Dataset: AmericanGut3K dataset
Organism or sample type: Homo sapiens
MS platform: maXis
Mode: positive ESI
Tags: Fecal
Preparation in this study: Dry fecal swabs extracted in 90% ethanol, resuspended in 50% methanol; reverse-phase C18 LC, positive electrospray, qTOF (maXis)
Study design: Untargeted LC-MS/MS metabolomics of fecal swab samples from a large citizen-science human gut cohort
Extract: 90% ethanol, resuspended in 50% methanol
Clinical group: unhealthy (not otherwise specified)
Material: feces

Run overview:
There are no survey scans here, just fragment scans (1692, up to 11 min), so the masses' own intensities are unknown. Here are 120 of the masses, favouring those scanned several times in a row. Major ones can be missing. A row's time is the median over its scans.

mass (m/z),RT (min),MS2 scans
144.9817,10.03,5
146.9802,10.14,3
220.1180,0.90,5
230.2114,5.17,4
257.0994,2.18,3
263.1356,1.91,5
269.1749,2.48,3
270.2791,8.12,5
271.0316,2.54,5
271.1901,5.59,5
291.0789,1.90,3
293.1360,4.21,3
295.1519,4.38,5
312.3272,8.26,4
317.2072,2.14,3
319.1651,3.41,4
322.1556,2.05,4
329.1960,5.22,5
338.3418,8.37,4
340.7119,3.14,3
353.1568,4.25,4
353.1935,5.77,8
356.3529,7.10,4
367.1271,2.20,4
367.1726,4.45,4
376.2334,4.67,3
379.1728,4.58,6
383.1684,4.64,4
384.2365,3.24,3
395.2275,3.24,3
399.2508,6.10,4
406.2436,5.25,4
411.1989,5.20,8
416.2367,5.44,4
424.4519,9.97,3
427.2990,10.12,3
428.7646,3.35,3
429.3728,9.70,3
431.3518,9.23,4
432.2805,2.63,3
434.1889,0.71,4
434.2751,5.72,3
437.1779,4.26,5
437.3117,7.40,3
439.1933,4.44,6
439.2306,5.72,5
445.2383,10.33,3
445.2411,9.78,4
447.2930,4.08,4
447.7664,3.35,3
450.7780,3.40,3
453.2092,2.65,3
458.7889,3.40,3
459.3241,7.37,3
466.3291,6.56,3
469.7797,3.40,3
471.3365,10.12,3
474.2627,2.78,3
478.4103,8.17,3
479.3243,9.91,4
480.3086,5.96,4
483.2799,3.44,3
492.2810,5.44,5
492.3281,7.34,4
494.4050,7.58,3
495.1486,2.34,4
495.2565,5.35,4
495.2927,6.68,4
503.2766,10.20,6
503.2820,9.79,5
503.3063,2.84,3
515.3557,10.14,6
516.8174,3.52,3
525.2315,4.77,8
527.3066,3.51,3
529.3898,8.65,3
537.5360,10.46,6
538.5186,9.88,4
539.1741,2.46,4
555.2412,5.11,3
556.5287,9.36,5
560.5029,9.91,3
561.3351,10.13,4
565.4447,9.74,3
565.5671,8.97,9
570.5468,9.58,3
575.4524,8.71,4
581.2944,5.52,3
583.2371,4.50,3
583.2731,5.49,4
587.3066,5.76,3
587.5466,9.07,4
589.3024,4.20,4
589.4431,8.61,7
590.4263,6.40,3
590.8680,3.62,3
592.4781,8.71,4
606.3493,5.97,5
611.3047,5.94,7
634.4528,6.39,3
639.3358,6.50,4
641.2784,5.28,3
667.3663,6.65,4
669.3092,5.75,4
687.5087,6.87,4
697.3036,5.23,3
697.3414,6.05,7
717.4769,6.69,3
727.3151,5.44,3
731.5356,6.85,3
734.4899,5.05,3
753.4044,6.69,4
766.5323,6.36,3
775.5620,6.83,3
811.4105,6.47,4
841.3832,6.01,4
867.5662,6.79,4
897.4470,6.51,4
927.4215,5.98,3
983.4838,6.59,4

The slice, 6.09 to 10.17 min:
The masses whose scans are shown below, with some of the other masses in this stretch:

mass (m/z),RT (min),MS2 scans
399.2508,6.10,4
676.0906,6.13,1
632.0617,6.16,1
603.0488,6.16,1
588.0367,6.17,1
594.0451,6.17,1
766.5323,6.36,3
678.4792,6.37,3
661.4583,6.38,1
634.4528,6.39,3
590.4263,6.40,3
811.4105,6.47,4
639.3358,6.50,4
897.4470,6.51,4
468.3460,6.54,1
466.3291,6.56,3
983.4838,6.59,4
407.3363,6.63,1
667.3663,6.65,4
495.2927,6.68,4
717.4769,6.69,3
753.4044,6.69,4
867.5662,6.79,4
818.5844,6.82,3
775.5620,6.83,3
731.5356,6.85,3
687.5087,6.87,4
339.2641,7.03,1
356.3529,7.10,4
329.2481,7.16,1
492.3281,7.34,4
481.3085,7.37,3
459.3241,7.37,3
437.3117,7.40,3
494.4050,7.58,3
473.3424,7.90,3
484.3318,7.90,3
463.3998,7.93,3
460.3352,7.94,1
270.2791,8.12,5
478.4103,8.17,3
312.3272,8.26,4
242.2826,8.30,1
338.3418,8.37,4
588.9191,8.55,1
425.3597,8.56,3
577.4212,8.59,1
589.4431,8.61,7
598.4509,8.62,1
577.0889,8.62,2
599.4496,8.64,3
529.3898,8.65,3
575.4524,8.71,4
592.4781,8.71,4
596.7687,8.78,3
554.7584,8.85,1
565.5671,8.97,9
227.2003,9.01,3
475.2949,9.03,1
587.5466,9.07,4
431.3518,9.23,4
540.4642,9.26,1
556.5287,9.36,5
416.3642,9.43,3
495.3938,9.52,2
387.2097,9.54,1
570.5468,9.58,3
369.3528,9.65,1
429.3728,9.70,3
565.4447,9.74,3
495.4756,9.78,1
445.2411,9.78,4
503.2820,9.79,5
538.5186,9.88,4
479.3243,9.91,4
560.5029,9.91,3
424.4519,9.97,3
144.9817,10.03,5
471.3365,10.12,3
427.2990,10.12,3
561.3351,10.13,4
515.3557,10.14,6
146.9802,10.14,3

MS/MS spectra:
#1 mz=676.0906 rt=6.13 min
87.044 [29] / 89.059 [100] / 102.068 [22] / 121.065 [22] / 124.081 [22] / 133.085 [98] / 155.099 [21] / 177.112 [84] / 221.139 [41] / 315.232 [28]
By mass alone: 89.059 C4H9O2+, 87.044 C4H7O2+.

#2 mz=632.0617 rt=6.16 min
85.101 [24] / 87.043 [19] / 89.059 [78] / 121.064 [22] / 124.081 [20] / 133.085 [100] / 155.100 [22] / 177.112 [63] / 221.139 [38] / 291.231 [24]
By mass alone: 89.059 C4H9O2+, 87.043 C4H7O2+, 85.101 C6H13+.

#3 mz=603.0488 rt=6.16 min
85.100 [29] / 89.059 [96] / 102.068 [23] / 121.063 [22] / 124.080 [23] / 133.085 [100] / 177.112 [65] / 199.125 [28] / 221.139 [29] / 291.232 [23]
By mass alone: 89.059 C4H9O2+, 85.100 C6H13+.

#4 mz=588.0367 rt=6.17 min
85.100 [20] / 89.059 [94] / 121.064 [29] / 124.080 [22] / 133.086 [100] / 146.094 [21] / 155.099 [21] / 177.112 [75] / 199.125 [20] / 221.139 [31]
By mass alone: 89.059 C4H9O2+, 85.100 C6H13+.

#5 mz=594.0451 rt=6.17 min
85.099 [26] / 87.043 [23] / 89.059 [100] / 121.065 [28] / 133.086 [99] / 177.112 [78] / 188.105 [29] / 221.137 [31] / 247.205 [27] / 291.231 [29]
By mass alone: 89.059 C4H9O2+, 87.043 C4H7O2+.

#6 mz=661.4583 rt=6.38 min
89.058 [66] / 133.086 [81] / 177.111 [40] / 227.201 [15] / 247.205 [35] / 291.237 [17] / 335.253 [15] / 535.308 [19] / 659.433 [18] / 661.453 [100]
By mass alone: 133.086 C6H13O3+.

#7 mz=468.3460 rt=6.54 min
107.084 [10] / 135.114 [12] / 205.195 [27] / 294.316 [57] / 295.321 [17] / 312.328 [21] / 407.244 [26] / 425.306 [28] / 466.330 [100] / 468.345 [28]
Ion formula probably C23H51NO6P+. A better scan would help confirm this.

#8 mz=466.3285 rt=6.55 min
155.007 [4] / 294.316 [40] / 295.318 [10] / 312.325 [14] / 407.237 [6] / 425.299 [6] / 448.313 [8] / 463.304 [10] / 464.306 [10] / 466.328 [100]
Tentatively the lipid LPE O-18:1 (C23H48NO6P, [M+H]+). A better scan would help confirm this.
Fragment ions:
- 294.316: C20H40N+
- 312.325: C20H42NO+
- 466.328: precursor

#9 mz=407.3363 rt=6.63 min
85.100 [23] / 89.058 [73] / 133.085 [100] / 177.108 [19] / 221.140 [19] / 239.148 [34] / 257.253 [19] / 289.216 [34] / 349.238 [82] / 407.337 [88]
Tentatively Laureth-5, CCCCCCCCCCCCOCCOCCOCCOCCOCCO or a related isomer (C22H46O6, [M+H]+).

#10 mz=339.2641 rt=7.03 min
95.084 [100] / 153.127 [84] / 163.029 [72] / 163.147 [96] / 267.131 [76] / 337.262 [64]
Ion formula probably C19H35N2O3+.
Fragment ions:
- 95.084: C7H11+
- 153.127: C10H17O+
- 163.147: C12H19+

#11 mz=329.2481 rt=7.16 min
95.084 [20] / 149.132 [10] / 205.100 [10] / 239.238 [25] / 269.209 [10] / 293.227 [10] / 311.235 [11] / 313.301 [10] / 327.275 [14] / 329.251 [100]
Neutral losses: 2 H2O to 293.227. By mass alone: 149.132 C11H17+.

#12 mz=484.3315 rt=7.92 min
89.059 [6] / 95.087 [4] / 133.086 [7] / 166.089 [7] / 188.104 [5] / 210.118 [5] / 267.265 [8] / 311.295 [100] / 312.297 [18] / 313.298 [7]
By mass alone: 133.086 C6H13O3+, 89.059 C4H9O2+.

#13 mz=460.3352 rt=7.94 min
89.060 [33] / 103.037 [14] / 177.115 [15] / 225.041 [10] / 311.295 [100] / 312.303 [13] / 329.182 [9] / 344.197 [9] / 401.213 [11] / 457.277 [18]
By mass alone: 89.060 C4H9O2+.

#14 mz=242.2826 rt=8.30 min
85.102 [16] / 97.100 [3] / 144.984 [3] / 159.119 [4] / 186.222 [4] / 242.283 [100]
Ion formula probably C16H36N+.
Fragment ions:
- 85.102: C6H13+
- 186.222: C12H28N+
- 242.283: precursor

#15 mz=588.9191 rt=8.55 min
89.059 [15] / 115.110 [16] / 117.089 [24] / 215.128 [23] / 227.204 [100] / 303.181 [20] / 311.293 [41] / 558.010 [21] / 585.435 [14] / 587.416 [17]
By mass alone: 89.059 C4H9O2+.

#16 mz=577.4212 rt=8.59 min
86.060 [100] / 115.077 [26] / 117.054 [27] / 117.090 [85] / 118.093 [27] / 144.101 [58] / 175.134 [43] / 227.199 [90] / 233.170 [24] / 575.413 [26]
By mass alone: 117.054 C5H9O3+, 86.060 C4H8NO+.

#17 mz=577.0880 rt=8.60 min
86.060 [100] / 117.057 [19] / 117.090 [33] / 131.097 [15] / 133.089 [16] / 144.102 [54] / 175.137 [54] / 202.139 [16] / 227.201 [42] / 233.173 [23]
By mass alone: 144.102 C7H14NO2+, 86.060 C4H8NO+.

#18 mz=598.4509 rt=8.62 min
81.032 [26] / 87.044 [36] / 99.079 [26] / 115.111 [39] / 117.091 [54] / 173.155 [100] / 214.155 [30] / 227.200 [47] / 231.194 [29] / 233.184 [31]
Ion formula probably C30H64NO10+. A better scan would help confirm this.

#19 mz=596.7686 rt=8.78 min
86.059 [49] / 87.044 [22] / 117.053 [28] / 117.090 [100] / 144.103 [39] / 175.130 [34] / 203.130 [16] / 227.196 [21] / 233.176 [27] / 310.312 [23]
By mass alone: 87.044 C4H7O2+, 86.059 C4H8NO+.

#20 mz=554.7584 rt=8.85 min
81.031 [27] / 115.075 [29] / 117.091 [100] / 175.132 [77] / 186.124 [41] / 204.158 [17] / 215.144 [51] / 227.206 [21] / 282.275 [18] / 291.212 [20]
Unknown.

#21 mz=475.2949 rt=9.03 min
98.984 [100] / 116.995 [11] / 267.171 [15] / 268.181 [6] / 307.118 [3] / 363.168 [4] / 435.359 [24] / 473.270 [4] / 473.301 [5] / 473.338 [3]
Ion formula probably C28H44O4P+. A better scan would help confirm this.
Candidates for C28H43O4P [M+H]+, with the chance of each:
- CC(C)(C)CC(C)(C)c1ccc(OP(=O)(O)Oc2ccc(C(C)(C)CC(C)(C)C)cc2)cc1 (0.12)
- bis(2,4-ditert-butylphenyl) hydrogen phosphate, CC(C)(C)c1ccc(OP(=O)(O)Oc2ccc(C(C)(C)C)cc2C(C)(C)C)c(C(C)(C)C)c1 (0.04)
- none of these (0.84)
Fragment ions:
- 98.984: H4O4P+
- 267.171: C12H28O4P+

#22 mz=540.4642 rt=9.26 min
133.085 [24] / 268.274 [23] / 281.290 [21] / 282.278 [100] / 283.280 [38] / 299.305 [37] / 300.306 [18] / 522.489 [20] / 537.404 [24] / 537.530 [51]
Ion formula probably C32H62NO5+. A better scan would help confirm this. Some main peaks are unassigned, so the spectrum may be mixed.

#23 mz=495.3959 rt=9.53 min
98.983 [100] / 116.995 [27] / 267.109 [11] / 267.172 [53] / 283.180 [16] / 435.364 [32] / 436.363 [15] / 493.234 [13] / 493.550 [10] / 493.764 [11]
Unknown.

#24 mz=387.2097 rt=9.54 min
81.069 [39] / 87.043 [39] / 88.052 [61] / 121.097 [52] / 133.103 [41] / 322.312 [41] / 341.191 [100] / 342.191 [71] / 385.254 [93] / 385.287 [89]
Ion formula probably C22H31N2O2S+. A better scan would help confirm this.

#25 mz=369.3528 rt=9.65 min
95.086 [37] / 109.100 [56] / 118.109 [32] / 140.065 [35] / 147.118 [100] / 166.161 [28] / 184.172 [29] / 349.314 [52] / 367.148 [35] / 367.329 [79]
By mass alone: 109.100 C8H13+, 95.086 C7H11+.

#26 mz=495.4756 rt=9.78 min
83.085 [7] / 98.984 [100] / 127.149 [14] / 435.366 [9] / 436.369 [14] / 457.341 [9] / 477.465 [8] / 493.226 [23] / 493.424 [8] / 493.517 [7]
Ion formula probably C32H63O3+. A better scan would help confirm this. Some main peaks are unassigned, so the spectrum may be mixed.

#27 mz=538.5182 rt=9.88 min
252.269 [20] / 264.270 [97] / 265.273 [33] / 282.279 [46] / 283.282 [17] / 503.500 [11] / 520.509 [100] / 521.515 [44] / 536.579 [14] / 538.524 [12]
ceramide; Cer 18:1;O2/16:0; C34H67NO3; [M+H]+.
Fragment ions:
- 252.269: C17H34N+
- 282.279: C18H36NO+
- 520.509: C34H66NO2+
- 538.524: precursor

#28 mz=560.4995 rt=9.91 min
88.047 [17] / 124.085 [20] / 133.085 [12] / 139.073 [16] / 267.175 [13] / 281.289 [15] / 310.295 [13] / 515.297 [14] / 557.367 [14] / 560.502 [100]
Elutes with scan 27, and the two masses fit one molecule, C34H67NO3, as [M+H]+ there and [M+Na]+ here. Without that clue: Ion formula probably C36H66NO3+. A better scan would help confirm this.

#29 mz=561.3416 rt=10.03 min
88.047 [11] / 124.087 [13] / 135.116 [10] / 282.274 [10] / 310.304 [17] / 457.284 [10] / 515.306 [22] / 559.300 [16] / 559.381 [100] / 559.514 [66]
By mass alone: 135.116 C10H15+.

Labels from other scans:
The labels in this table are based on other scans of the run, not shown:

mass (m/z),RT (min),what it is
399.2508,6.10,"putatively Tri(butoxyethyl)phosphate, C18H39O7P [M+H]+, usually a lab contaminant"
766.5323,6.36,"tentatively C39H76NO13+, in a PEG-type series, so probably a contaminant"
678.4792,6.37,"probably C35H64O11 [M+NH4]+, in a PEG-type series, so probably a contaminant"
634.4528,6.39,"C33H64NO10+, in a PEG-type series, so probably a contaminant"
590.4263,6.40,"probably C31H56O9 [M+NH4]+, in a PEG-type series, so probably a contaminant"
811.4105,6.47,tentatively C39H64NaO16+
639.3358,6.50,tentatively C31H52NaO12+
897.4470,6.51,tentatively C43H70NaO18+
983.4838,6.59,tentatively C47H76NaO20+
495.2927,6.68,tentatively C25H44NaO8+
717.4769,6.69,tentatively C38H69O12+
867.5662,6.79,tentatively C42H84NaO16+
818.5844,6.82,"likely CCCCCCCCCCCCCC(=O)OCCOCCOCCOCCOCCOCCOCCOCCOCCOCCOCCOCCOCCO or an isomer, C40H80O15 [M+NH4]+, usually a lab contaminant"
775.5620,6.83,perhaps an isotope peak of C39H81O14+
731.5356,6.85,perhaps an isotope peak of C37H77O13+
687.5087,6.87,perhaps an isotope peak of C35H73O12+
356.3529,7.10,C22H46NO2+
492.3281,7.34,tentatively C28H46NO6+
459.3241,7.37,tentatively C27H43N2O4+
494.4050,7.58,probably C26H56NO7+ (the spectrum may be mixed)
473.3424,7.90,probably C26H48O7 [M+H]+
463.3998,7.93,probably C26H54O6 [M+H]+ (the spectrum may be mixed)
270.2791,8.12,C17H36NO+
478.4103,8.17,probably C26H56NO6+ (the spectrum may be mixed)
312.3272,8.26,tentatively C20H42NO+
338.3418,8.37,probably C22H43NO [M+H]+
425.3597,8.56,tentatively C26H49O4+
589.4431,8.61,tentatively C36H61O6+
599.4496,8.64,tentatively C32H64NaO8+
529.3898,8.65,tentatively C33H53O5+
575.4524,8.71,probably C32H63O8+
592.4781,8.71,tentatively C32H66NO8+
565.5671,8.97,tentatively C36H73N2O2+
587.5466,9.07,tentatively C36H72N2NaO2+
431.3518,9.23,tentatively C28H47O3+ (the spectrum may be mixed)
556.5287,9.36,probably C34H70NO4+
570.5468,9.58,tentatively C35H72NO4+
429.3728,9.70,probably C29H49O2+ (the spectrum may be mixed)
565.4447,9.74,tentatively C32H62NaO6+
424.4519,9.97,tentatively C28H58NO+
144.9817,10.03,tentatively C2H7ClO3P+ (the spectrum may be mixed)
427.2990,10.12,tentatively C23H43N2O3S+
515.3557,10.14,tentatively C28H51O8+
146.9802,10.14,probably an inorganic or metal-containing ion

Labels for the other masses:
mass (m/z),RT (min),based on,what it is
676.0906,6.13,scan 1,no label
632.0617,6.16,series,"probably a PEG-type polymer or detergent, one of a series 44.026 Da apart in neutral mass"
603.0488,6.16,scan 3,no label
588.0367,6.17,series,"probably a PEG-type polymer or detergent, one of a series 44.026 Da apart in neutral mass"
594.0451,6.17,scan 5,no label
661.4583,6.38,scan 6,no label
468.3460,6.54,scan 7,tentatively C23H51NO6P+
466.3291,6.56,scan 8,"tentatively LPE O-18:1, C23H48NO6P [M+H]+"
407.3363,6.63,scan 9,"tentatively Laureth-5 or an isomer, C22H46O6 [M+H]+, usually a lab contaminant"
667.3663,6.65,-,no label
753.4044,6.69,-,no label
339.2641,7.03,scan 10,tentatively C19H35N2O3+
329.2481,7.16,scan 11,no label
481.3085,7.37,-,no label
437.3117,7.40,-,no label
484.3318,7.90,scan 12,no label
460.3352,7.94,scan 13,no label
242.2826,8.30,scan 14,tentatively C16H36N+
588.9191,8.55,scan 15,no label
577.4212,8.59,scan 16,no label
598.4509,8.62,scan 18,tentatively C30H64NO10+
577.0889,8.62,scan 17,no label
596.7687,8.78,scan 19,no label
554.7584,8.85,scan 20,no label
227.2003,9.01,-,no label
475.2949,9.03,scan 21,tentatively C28H44O4P+
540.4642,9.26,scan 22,tentatively C32H62NO5+ (the spectrum may be mixed)
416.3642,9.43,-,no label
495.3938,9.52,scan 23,no label
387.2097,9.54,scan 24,tentatively C22H31N2O2S+
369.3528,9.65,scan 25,no label
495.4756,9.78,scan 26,tentatively C32H63O3+ (the spectrum may be mixed)
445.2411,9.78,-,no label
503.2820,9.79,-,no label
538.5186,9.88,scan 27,"Cer 18:1;O2/16:0, C34H67NO3 [M+H]+"
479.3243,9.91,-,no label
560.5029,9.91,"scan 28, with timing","tentatively C36H66NO3+, though it may just be [M+Na]+ of the molecule that gives 538.5186 (Cer 18:1;O2/16:0)"
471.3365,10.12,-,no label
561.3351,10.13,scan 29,no label